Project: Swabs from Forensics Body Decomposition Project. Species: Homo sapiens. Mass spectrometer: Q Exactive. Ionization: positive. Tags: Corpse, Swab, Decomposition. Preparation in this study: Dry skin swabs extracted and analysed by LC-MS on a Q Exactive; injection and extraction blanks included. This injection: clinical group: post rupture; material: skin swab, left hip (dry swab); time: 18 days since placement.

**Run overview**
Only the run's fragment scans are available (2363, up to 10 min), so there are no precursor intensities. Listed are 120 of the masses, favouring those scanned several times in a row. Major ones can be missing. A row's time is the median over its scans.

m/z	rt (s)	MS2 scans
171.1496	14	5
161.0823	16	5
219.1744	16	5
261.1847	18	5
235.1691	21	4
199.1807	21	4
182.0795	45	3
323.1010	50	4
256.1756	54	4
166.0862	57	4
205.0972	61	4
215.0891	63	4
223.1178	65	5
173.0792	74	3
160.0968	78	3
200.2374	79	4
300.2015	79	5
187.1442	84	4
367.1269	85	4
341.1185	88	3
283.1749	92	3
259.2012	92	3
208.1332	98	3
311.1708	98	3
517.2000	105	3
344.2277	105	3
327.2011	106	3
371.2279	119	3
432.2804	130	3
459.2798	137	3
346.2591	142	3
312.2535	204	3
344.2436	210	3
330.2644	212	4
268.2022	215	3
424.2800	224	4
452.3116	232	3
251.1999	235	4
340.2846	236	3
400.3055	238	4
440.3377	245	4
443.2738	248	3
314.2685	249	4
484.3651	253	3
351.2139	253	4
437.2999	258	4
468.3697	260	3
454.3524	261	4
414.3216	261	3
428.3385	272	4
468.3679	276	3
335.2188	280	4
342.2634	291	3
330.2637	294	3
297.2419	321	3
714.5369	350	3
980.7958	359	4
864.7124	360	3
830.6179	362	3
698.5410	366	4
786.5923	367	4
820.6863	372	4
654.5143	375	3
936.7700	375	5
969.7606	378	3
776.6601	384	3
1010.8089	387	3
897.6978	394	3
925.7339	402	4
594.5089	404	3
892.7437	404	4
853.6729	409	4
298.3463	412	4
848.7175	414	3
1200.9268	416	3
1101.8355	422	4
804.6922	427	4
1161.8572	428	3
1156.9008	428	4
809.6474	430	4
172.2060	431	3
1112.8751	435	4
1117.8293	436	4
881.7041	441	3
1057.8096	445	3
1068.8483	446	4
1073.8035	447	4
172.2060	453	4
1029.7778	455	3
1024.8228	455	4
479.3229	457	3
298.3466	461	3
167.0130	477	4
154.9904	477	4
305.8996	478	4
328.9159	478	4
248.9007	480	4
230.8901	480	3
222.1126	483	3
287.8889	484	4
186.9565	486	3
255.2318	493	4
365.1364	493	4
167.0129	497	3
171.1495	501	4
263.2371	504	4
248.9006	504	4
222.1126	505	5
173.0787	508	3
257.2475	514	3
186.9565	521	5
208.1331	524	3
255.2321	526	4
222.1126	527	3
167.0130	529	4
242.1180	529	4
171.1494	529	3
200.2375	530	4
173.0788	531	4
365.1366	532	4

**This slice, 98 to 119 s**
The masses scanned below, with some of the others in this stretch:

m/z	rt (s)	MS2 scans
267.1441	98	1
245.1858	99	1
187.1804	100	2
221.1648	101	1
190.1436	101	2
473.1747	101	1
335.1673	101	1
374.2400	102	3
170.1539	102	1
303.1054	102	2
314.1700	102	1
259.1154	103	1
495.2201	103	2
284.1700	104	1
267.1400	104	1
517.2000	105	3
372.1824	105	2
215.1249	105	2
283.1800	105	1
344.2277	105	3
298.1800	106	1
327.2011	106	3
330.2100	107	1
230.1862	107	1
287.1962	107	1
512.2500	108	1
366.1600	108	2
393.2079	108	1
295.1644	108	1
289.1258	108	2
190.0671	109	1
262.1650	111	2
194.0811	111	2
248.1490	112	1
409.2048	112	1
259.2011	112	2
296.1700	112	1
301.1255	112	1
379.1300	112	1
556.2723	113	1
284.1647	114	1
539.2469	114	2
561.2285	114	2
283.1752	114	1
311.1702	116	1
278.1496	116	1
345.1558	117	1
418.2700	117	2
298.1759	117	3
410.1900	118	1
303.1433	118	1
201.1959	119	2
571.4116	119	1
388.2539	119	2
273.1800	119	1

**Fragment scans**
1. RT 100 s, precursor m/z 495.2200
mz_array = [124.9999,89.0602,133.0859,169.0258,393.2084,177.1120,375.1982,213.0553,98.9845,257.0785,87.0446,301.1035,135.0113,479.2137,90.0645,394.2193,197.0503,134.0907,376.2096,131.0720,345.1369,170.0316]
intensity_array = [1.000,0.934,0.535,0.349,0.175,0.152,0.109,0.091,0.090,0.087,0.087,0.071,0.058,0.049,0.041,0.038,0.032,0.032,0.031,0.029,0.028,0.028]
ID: Ion C18H40O13P+, likely [M+H]+ of C18H39O13P; structure open. Class: Organic phosphoric acids and derivatives.
Chance of each structure for C18H39O13P [M+H]+: O=P(O)(O)OCCOCCOCCOCCOCCOCCOCCOCCOCCO (in silico), p=19%; tris[2-[2-(2-hydroxyethoxy)ethoxy]ethyl] phosphate, O=P(OCCOCCOCCO)(OCCOCCOCCO)OCCOCCOCCO, p=5%; other, p=76%
Peak assignments: 257.0785 C8H18O7P+; 213.0553 C13H9O3+; 177.1120 C8H17O4+; 169.0258 C4H10O5P+; 124.9999 C2H6O4P+; 98.9845 H4O4P+; 89.0602 C4H9O2+; 87.0446 C4H7O2+

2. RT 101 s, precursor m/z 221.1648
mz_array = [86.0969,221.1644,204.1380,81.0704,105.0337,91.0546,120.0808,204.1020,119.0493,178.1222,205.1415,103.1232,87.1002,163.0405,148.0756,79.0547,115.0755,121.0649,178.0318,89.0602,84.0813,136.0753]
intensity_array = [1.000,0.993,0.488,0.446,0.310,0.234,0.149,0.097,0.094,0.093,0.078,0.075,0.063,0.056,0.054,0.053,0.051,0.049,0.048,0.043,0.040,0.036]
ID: Ion C13H21N2O+, likely [M+H]+ of C13H20N2O; structure open.
Chance of each structure for C13H20N2O [M+H]+: N-(5-aminopentyl)-2-phenylacetamide, NCCCCCNC(=O)Cc1ccccc1 (in silico), p=22%; other, p=78%
Peak assignments: 221.1644 precursor; 204.1380 C13H18NO+ (NH3 lost); 178.1222 C11H16NO+ (C2H5N lost); 148.0756 C9H10NO+ (C4H11N lost); 121.0649 C8H9O+ (C5H12N2 lost); 120.0808 C8H10N+ (C5H11NO lost); 119.0493 C8H7O+ (C5H14N2 lost); 105.0337 C7H5O+ (C6H16N2 lost); 103.1232 C5H15N2+ (C8H6O lost); 91.0546 C7H7+ (C6H14N2O lost); 86.0969 C5H12N+ (C8H9NO lost); 84.0813 C5H10N+ (C8H11NO lost); 81.0704 C6H9+ (C7H12N2O lost); 79.0547 C6H7+ (C7H14N2O lost)

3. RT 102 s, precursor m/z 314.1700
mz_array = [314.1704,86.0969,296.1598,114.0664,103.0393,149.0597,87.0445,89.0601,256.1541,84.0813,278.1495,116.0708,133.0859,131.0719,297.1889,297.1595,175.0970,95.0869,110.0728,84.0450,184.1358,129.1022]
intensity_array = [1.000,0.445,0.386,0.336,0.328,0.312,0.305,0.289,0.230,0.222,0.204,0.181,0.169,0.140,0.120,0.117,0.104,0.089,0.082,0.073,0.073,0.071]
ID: Best ion formula, uncertain: C14H24N3O5+. This spectrum alone may not be enough to confirm it.
Chance of each structure for C14H23N3O5 [M+H]+: Pro-Pro-Thr, CC(O)C(NC(=O)C1CCCN1C(=O)C1CCCN1)C(=O)O, p=41%; other, p=59%
Peak assignments: 314.1704 precursor; 296.1598 C14H22N3O4+ (H2O lost); 278.1495 C14H20N3O3+ (2 H2O lost); 256.1541 C13H22NO4+ (CH2N2O lost); 175.0970 C8H15O4+ (C6H9N3O lost); 149.0597 C9H9O2+ (C5H15N3O3 lost); 129.1022 C6H13N2O+ (C8H11NO4 lost); 116.0708 C5H10NO2+ (C9H14N2O3 lost); 114.0664 C4H8N3O+; 103.0393 C4H7O3+; 89.0601 C4H9O2+; 87.0445 C4H7O2+; 86.0969 C5H12N+; 84.0813 C5H10N+; 84.0450 C4H6NO+

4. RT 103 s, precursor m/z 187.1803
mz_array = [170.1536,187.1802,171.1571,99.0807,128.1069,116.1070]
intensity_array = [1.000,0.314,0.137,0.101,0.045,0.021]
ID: Ion C10H23N2O+, likely [M+H]+ of C10H22N2O; structure open. Class: Carboximidic acids and derivatives.
Peak assignments: 187.1802 precursor; 170.1536 C10H20NO+ (NH3 lost); 128.1069 C7H14NO+ (C3H9N lost); 99.0807 C6H11O+ (C4H12N2 lost)

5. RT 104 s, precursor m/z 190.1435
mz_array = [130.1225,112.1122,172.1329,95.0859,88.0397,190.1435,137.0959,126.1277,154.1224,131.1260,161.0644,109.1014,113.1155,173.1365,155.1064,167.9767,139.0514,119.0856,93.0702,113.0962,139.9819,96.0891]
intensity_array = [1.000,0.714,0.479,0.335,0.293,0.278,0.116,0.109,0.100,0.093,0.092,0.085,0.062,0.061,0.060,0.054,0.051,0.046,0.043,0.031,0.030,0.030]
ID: Composition C9H20NO3+; not identified further. Class: Carboxylic acids and derivatives.
Peak assignments: 190.1435 precursor; 172.1329 C9H18NO2+ (H2O lost); 155.1064 C9H15O2+ (H2O + NH3 lost); 154.1224 C9H16NO+ (2 H2O lost); 137.0959 C9H13O+ (2 H2O + NH3 lost); 130.1225 C7H16NO+ (C2H4O2 lost); 126.1277 C8H16N+ (CH2O2 + H2O lost); 119.0856 C9H11+; 112.1122 C7H14N+ (C2H6O3 lost); 109.1014 C8H13+; 95.0859 C7H11+; 93.0702 C7H9+; 88.0397 C3H6NO2+ (C6H14O lost)

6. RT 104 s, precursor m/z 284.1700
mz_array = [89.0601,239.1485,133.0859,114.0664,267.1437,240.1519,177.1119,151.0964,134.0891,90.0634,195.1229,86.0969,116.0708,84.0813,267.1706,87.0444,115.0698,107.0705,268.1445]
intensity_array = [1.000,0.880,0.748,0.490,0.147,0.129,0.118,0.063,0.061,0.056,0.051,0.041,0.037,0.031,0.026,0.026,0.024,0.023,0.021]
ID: Ion C11H26NO7+, likely [M+NH4]+ of C11H22O7; structure open.
Chance of each structure for C11H22O7 [M+NH4]+: O=COCCOCCOCCOCCOCCO (in silico), p=21%; other, p=79%
Peak assignments: 267.1437 C11H23O7+ (NH3 lost); 239.1485 C10H23O6+ (CH3NO lost); 195.1229 C8H19O5+ (C3H7NO2 lost); 177.1119 C8H17O4+ (C3H9NO3 lost); 151.0964 C6H15O4+ (C5H11NO3 lost); 89.0601 C4H9O2+ (C7H17NO5 lost)

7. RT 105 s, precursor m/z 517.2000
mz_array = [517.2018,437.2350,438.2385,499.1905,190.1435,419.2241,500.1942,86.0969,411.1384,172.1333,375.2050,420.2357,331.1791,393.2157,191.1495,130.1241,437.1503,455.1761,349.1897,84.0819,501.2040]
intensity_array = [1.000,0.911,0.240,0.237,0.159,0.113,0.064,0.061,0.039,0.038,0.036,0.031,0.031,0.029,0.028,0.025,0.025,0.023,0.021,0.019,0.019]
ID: Elutes with scan 1, and together they fit one molecule, C18H39O13P, as [M+H]+ there and [M+Na]+ here. That would make the ion C18H39NaO13P+.
Peak assignments: 517.2018 precursor; 499.1905 C18H37NaO12P+ (H2O lost); 437.2350 C18H38NaO10+ (HPO3 lost); 419.2241 C18H36NaO9+ (H3PO4 lost); 411.1384 C14H29NaO10P+ (C4H10O3 lost)

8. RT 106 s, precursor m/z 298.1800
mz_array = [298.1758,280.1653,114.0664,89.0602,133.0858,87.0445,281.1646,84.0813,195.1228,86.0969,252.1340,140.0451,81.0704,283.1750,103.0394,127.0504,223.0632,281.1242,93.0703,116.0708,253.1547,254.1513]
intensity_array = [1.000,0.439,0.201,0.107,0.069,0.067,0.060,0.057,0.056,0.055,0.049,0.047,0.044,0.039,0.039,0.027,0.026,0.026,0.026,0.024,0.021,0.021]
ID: Small ions: 116.0708 C5H10NO2+, 93.0703 C7H9+, 89.0602 C4H9O2+, 87.0445 C4H7O2+, 86.0969 C5H12N+, 84.0813 C5H10N+, 81.0704 C6H9+. Often a marker: 89.0602 (polyethylene glycol unit); isomers are possible.

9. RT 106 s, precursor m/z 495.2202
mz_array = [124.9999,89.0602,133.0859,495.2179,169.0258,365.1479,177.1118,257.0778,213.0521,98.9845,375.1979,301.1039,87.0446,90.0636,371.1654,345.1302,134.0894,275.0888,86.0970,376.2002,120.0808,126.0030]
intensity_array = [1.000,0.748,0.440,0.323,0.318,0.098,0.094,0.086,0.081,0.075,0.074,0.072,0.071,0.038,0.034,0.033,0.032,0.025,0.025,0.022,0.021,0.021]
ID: Ion C18H40O13P+, likely [M+H]+ of C18H39O13P; structure open. Class: Organic phosphoric acids and derivatives.
Chance of each structure for C18H39O13P [M+H]+: O=P(O)(O)OCCOCCOCCOCCOCCOCCOCCOCCOCCO (in silico), p=19%; tris[2-[2-(2-hydroxyethoxy)ethoxy]ethyl] phosphate, O=P(OCCOCCOCCO)(OCCOCCOCCO)OCCOCCOCCO, p=5%; other, p=76%
Peak assignments: 495.2179 precursor; 301.1039 C10H22O8P+ (C8H18O5 lost); 257.0778 C8H18O7P+; 213.0521 C6H14O6P+; 177.1118 C8H17O4+; 169.0258 C4H10O5P+; 124.9999 C2H6O4P+; 98.9845 H4O4P+; 89.0602 C4H9O2+; 87.0446 C4H7O2+

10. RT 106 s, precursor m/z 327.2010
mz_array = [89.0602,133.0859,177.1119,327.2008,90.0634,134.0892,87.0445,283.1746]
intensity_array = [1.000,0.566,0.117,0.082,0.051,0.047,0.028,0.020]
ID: Composition C14H31O8+; not identified further. Class: Organooxygen compounds.
Peak assignments: 327.2008 precursor; 177.1119 C8H17O4+ (C6H14O4 lost); 89.0602 C4H9O2+

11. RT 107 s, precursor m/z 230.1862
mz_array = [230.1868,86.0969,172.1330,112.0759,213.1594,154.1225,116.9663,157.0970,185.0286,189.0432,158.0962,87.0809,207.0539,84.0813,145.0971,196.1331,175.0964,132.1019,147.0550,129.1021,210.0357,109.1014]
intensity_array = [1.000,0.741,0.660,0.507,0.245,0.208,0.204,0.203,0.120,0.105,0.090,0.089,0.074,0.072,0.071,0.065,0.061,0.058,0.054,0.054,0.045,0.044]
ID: Best ion formula, uncertain: C11H24N3O2+.
Peak assignments: 230.1868 precursor; 213.1594 C11H21N2O2+ (NH3 lost); 172.1330 C9H18NO2+ (C2H6N2 lost); 157.0970 C7H13N2O2+ (C4H11N lost); 154.1225 C9H16NO+ (C2H8N2O lost); 145.0971 C6H13N2O2+ (C5H11N lost); 132.1019 C6H14NO2+ (C5H10N2 lost); 129.1021 C6H13N2O+ (C5H11NO lost); 112.0759 C6H10NO+ (C5H14N2O lost); 109.1014 C8H13+ (C3H11N3O2 lost); 87.0809 C5H11O+ (C6H13N3O lost); 86.0969 C5H12N+ (C6H12N2O2 lost); 84.0813 C5H10N+ (C6H14N2O2 lost)

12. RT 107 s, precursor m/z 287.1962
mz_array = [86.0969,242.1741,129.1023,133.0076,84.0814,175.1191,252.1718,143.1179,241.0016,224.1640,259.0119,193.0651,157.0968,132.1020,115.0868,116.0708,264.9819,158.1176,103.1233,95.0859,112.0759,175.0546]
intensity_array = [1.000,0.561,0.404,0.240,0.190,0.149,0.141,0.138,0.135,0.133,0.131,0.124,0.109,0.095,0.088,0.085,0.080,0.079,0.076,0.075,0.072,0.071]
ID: Small ions: 132.1020 C6H14NO2+, 116.0708 C5H10NO2+, 115.0868 C5H11N2O+, 112.0759 C6H10NO+, 103.1233 C5H15N2+, 95.0859 C7H11+, 86.0969 C5H12N+, 84.0814 C5H10N+. Often a marker: 86.0969 (leucine or isoleucine immonium), 84.0814 (lysine or pipecolate immonium); isomers are possible.

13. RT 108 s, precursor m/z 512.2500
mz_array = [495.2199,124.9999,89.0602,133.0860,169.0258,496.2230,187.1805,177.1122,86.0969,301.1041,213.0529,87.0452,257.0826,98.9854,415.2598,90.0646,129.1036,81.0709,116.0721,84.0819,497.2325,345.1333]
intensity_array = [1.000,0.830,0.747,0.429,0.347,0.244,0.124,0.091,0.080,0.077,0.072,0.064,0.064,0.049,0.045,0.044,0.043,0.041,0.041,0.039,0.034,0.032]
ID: Small ions: 89.0602 C4H9O2+, 86.0969 C5H12N+. Often a marker: 89.0602 (polyethylene glycol unit); isomers are possible.

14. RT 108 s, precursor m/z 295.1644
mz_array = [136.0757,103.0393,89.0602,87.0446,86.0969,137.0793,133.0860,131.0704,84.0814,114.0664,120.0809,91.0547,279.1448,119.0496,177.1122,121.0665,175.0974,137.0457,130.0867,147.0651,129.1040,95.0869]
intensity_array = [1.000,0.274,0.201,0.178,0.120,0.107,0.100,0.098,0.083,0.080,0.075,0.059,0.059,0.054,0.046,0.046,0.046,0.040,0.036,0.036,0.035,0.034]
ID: Likely H-Tyr-Leu-OH, CC(C)CC(NC(=O)C(N)Cc1ccc(O)cc1)C(=O)O or a close isomer (C15H22N2O4, [M+H]+). Class: Carboxylic acids and derivatives.
Peak assignments: 175.0974 C8H15O4+ (C7H8N2 lost); 136.0757 C8H10NO+ (C7H13NO3 lost); 131.0704 C6H11O3+ (C9H12N2O lost); 120.0809 C8H10N+ (C7H13NO4 lost); 119.0496 C8H7O+ (C7H16N2O3 lost); 103.0393 C4H7O3+ (C11H16N2O lost); 91.0547 C7H7+; 87.0446 C4H7O2+; 86.0969 C5H12N+; 84.0814 C5H10N+

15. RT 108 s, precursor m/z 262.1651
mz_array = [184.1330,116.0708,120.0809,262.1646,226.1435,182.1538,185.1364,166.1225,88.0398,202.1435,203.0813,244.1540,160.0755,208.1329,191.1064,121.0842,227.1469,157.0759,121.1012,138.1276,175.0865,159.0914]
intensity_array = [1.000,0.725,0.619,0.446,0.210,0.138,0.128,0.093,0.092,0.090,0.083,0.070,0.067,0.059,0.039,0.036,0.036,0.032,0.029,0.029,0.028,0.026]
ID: Ion C12H24NO5+, likely [M+H]+ of C12H23NO5; structure open.
Peak assignments: 262.1646 precursor; 244.1540 C12H22NO4+ (H2O lost); 226.1435 C12H20NO3+ (2 H2O lost); 208.1329 C12H18NO2+ (3 H2O lost); 202.1435 C10H20NO3+ (C2H4O2 lost); 184.1330 C10H18NO2+ (C2H6O3 lost); 182.1538 C11H20NO+ (CH4O4 lost); 166.1225 C10H16NO+; 160.0755 C10H10NO+; 120.0809 C8H10N+; 116.0708 C5H10NO2+ (C7H14O3 lost); 88.0398 C3H6NO2+ (C9H18O3 lost)

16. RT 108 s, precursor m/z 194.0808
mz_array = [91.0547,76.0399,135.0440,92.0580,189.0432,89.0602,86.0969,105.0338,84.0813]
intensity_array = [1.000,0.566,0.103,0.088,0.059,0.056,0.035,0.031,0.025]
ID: [M+H]+, C10H11NO3, O=C(O)CN=C(O)Cc1ccccc1, Phenylacetylglycine [level 2]. Compound class: Organic acids and derivatives > Carboxylic acids and derivatives.
Peak assignments: 91.0547 C7H7+ benzyl/tropylium; 76.0399 C2H6NO2+ (C8H6O lost)

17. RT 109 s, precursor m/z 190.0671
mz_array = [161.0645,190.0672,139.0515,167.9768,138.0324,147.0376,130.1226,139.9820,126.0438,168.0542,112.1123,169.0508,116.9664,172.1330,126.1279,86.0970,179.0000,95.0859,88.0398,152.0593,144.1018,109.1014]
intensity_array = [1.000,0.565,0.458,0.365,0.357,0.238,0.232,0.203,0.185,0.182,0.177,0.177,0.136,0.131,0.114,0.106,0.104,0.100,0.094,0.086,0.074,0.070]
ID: No annotation.

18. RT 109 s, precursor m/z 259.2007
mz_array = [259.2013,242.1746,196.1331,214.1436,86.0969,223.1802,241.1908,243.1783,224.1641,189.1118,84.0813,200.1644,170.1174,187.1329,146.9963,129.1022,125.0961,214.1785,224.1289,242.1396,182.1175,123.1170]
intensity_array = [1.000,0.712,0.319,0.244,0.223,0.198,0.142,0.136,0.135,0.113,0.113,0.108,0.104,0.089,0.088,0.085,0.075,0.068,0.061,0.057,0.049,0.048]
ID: Ion C13H27N2O3+, likely [M+H]+ of C13H26N2O3; structure open. Class: Fatty Acyls.
Chance of each structure for C13H26N2O3 [M+H]+: NCCCCNC(=O)CCCCCCCC(=O)O (in silico), p=18%; other, p=82%
Peak assignments: 259.2013 precursor; 242.1746 C13H24NO3+ (NH3 lost); 241.1908 C13H25N2O2+ (H2O lost); 224.1641 C13H22NO2+ (H2O + NH3 lost); 223.1802 C13H23N2O+ (2 H2O lost); 214.1436 C11H20NO3+ (C2H7N lost); 200.1644 C11H22NO2+ (C2H5NO lost); 196.1331 C11H18NO2+; 187.1329 C10H19O3+ (C3H8N2 lost); 182.1175 C10H16NO2+; 170.1174 C9H16NO2+ (C4H11NO lost); 129.1022 C6H13N2O+ (C7H14O2 lost); 125.0961 C8H13O+ (C5H14N2O2 lost); 123.1170 C9H15+ (C4H12N2O3 lost); 86.0969 C5H12N+ (C8H15NO3 lost); 84.0813 C5H10N+ (C8H17NO3 lost)

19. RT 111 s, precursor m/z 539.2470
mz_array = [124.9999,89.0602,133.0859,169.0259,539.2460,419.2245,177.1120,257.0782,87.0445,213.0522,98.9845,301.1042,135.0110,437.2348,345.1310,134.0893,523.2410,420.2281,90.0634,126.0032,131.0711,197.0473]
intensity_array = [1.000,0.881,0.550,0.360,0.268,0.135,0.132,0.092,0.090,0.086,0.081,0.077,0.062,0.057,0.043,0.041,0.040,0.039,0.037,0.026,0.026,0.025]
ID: Ion C20H44O14P+, likely [M+H]+ of C20H43O14P; structure open. Class: Organic phosphoric acids and derivatives.
Chance of each structure for C20H43O14P [M+H]+: O=P(O)(O)OCCOCCOCCOCCOCCOCCOCCOCCOCCOCCO (in silico), p=9%; O=P(O)(OCCOCCOCCOCCOCCO)OCCOCCOCCOCCOCCO (in silico), p=8%; other, p=83%
Peak assignments: 539.2460 precursor; 345.1310 C12H26O9P+ (C8H18O5 lost); 301.1042 C10H22O8P+; 257.0782 C8H18O7P+; 213.0522 C6H14O6P+; 177.1120 C8H17O4+; 169.0259 C4H10O5P+; 124.9999 C2H6O4P+; 98.9845 H4O4P+; 89.0602 C4H9O2+; 87.0445 C4H7O2+

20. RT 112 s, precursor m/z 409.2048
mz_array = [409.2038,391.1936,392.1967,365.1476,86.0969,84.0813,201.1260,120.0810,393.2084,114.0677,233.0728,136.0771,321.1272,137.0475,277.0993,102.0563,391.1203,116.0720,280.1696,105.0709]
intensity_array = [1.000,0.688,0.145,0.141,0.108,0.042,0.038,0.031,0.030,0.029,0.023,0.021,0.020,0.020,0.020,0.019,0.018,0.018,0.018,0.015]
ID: Small ions: 86.0969 C5H12N+, 84.0813 C5H10N+. Often a marker: 86.0969 (leucine or isoleucine immonium); isomers are possible. Formula candidates: C23H26FN4O2+, score 0.41.

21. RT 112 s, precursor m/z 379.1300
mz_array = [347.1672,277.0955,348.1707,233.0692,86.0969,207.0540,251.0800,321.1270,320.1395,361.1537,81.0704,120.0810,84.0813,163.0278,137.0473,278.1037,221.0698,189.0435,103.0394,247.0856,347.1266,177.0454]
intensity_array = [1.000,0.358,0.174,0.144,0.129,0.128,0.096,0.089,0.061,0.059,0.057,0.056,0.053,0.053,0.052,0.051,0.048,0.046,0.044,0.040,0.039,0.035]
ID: Small ions: 120.0810 C8H10N+, 86.0969 C5H12N+, 84.0813 C5H10N+, 81.0704 C6H9+.

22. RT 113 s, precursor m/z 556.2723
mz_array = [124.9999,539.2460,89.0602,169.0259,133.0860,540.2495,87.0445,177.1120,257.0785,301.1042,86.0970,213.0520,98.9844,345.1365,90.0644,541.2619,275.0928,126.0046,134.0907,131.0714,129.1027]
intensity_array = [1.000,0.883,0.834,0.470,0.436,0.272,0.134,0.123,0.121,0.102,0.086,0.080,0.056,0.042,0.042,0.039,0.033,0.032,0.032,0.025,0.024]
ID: Appears at about the same time as scan 19, and the two masses fit one molecule, C20H43O14P, as [M+H]+ there and [M+NH4]+ here. So this ion is probably C20H47NO14P+.
Chance of each structure for C20H43O14P [M+NH4]+: O=P(O)(O)OCCOCCOCCOCCOCCOCCOCCOCCOCCOCCO (in silico), p=14%; O=P(O)(OCCOCCOCCOCCOCCO)OCCOCCOCCOCCOCCO (in silico), p=5%; other, p=81%
Peak assignments: 539.2460 C20H44O14P+ (NH3 lost); 301.1042 C10H22O8P+; 257.0785 C8H18O7P+; 213.0520 C6H14O6P+; 177.1120 C8H17O4+; 169.0259 C4H10O5P+; 124.9999 C2H6O4P+; 98.9844 H4O4P+; 89.0602 C4H9O2+; 87.0445 C4H7O2+

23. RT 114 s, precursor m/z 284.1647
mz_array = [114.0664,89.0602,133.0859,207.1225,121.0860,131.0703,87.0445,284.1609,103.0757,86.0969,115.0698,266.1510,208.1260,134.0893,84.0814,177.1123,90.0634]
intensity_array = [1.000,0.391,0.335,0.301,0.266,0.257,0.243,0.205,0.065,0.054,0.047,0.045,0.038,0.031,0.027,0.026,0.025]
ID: Small ions: 121.0860 C5H13O3+, 103.0757 C5H11O2+, 89.0602 C4H9O2+, 87.0445 C4H7O2+, 86.0969 C5H12N+. Often a marker: 89.0602 (polyethylene glycol unit); isomers are possible.

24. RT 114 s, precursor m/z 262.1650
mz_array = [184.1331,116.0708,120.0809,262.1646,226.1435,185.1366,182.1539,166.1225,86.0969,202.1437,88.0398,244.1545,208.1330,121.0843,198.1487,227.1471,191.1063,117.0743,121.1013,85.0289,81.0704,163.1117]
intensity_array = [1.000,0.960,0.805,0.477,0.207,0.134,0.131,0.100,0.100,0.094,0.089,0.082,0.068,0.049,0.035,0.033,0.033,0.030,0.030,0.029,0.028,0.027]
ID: Ion C12H24NO5+, likely [M+H]+ of C12H23NO5; structure open.
Peak assignments: 262.1646 precursor; 244.1545 C12H22NO4+ (H2O lost); 226.1435 C12H20NO3+ (2 H2O lost); 208.1330 C12H18NO2+ (3 H2O lost); 202.1437 C10H20NO3+ (C2H4O2 lost); 184.1331 C10H18NO2+ (C2H6O3 lost); 182.1539 C11H20NO+ (CH4O4 lost); 166.1225 C10H16NO+; 120.0809 C8H10N+; 116.0708 C5H10NO2+ (C7H14O3 lost); 88.0398 C3H6NO2+ (C9H18O3 lost); 86.0969 C5H12N+ (C7H12O5 lost)

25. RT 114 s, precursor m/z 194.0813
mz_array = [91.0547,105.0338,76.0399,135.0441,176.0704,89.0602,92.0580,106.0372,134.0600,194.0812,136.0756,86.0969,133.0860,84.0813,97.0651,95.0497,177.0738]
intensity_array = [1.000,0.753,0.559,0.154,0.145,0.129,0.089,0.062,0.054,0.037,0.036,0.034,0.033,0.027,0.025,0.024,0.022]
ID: C10H11NO3, [M+H]+: Phenylacetylglycine or an isomer (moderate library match). O=C(O)CN=C(O)Cc1ccccc1.
Peak assignments: 194.0812 precursor; 176.0704 C10H10NO2+ (H2O lost); 91.0547 C7H7+ (C3H5NO3 lost); 76.0399 C2H6NO2+ (C8H6O lost)

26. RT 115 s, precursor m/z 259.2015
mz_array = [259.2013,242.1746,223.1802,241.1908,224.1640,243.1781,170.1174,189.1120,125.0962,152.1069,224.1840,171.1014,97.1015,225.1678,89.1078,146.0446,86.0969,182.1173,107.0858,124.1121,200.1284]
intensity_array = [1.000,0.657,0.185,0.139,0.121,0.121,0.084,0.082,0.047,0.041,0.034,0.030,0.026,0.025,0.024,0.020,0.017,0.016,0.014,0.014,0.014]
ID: Ion C13H27N2O3+, likely [M+H]+ of C13H26N2O3; structure open. Class: Fatty Acyls.
Chance of each structure for C13H26N2O3 [M+H]+: NCCCCNC(=O)CCCCCCCC(=O)O (in silico), p=18%; other, p=82%
Peak assignments: 259.2013 precursor; 242.1746 C13H24NO3+ (NH3 lost); 241.1908 C13H25N2O2+ (H2O lost); 224.1640 C13H22NO2+ (H2O + NH3 lost); 223.1802 C13H23N2O+ (2 H2O lost); 171.1014 C9H15O3+ (C4H12N2 lost); 170.1174 C9H16NO2+ (C4H11NO lost); 125.0962 C8H13O+ (C5H14N2O2 lost)

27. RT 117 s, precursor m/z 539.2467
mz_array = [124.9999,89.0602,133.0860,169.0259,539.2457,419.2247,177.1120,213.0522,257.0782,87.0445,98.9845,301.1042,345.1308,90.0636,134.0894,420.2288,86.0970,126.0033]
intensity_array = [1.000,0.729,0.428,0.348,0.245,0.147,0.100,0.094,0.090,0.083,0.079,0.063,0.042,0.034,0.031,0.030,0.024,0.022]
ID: Ion C20H44O14P+, likely [M+H]+ of C20H43O14P; structure open. Class: Organic phosphoric acids and derivatives.
Chance of each structure for C20H43O14P [M+H]+: O=P(O)(O)OCCOCCOCCOCCOCCOCCOCCOCCOCCOCCO (in silico), p=9%; O=P(O)(OCCOCCOCCOCCOCCO)OCCOCCOCCOCCOCCO (in silico), p=8%; other, p=83%
Peak assignments: 539.2457 precursor; 345.1308 C12H26O9P+ (C8H18O5 lost); 301.1042 C10H22O8P+; 257.0782 C8H18O7P+; 213.0522 C6H14O6P+; 177.1120 C8H17O4+; 169.0259 C4H10O5P+; 124.9999 C2H6O4P+; 98.9845 H4O4P+; 89.0602 C4H9O2+; 87.0445 C4H7O2+

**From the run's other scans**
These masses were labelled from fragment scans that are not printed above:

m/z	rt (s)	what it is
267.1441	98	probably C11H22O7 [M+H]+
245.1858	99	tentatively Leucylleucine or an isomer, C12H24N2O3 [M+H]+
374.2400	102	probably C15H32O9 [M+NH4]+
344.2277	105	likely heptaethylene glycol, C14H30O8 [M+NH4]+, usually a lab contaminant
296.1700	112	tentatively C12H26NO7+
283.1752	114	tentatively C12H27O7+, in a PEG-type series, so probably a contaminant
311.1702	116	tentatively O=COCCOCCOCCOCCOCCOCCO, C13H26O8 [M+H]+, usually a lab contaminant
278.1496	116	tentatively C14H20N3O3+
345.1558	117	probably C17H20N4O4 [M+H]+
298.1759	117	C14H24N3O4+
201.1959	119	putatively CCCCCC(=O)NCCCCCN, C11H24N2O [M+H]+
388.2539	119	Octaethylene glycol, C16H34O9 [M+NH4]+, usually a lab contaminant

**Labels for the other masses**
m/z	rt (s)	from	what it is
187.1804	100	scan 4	probably C10H22N2O [M+H]+
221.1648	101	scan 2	probably C13H20N2O [M+H]+
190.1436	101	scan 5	C9H20NO3+
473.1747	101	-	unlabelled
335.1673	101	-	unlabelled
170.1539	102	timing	probably [M+H-NH3]+ of the molecule that gives 187.1804 (C10H22N2O)
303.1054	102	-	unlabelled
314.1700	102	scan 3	tentatively C14H24N3O5+
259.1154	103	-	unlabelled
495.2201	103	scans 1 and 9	probably C18H39O13P [M+H]+, in a PEG-type series, so probably a contaminant
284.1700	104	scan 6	probably C11H22O7 [M+NH4]+
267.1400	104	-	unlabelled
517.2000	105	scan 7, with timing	probably [M+Na]+ of the molecule that gives 495.2201 (C18H39O13P), in a PEG-type series, so probably a contaminant
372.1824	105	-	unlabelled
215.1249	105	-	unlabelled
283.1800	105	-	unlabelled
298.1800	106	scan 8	unlabelled
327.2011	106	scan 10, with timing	probably [M+H]+ of the molecule that gives 344.2277 (likely heptaethylene glycol), usually a lab contaminant
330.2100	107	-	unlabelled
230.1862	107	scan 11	tentatively C11H24N3O2+
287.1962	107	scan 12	unlabelled
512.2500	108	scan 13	unlabelled
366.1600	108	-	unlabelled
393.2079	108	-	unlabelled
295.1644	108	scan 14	likely H-Tyr-Leu-OH or an isomer, C15H22N2O4 [M+H]+
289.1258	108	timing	probably [M+Na]+ of the molecule that gives 284.1700 (C11H22O7)
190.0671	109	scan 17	unlabelled
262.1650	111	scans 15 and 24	probably C12H23NO5 [M+H]+
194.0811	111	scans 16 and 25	putatively Phenylacetylglycine, C10H11NO3 [M+H]+
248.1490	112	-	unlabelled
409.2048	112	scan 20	unlabelled
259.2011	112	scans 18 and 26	probably C13H26N2O3 [M+H]+
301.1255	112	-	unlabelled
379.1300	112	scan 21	unlabelled
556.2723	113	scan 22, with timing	probably [M+NH4]+ of the molecule that gives 539.2469 (C20H43O14P), in a PEG-type series, so probably a contaminant
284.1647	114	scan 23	unlabelled
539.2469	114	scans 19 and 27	probably C20H43O14P [M+H]+, in a PEG-type series, so probably a contaminant
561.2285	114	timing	probably [M+Na]+ of the molecule that gives 539.2469 (C20H43O14P), in a PEG-type series, so probably a contaminant
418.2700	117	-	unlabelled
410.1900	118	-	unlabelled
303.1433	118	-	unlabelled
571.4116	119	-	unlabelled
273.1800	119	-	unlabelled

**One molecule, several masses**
- At 100 s, 2 masses probably come from one molecule, C10H22N2O: 187.1804 [M+H]+ and 170.1539 [M+H-NH3]+.
- At 103 s, 2 masses probably come from one molecule, C18H39O13P, in a PEG-type series, so probably a contaminant: 495.2201 [M+H]+ and 517.2000 [M+Na]+.
- At 104 s, 2 masses probably come from one molecule, C11H22O7: 284.1700 [M+NH4]+ and 289.1258 [M+Na]+.
- At 105 s, 2 masses probably come from one molecule, likely heptaethylene glycol (C14H30O8), usually a lab contaminant: 344.2277 [M+NH4]+ and 327.2011 [M+H]+.
- At 114 s, 3 masses probably come from one molecule, C20H43O14P, in a PEG-type series, so probably a contaminant: 539.2469 [M+H]+, 561.2285 [M+Na]+ and 556.2723 [M+NH4]+.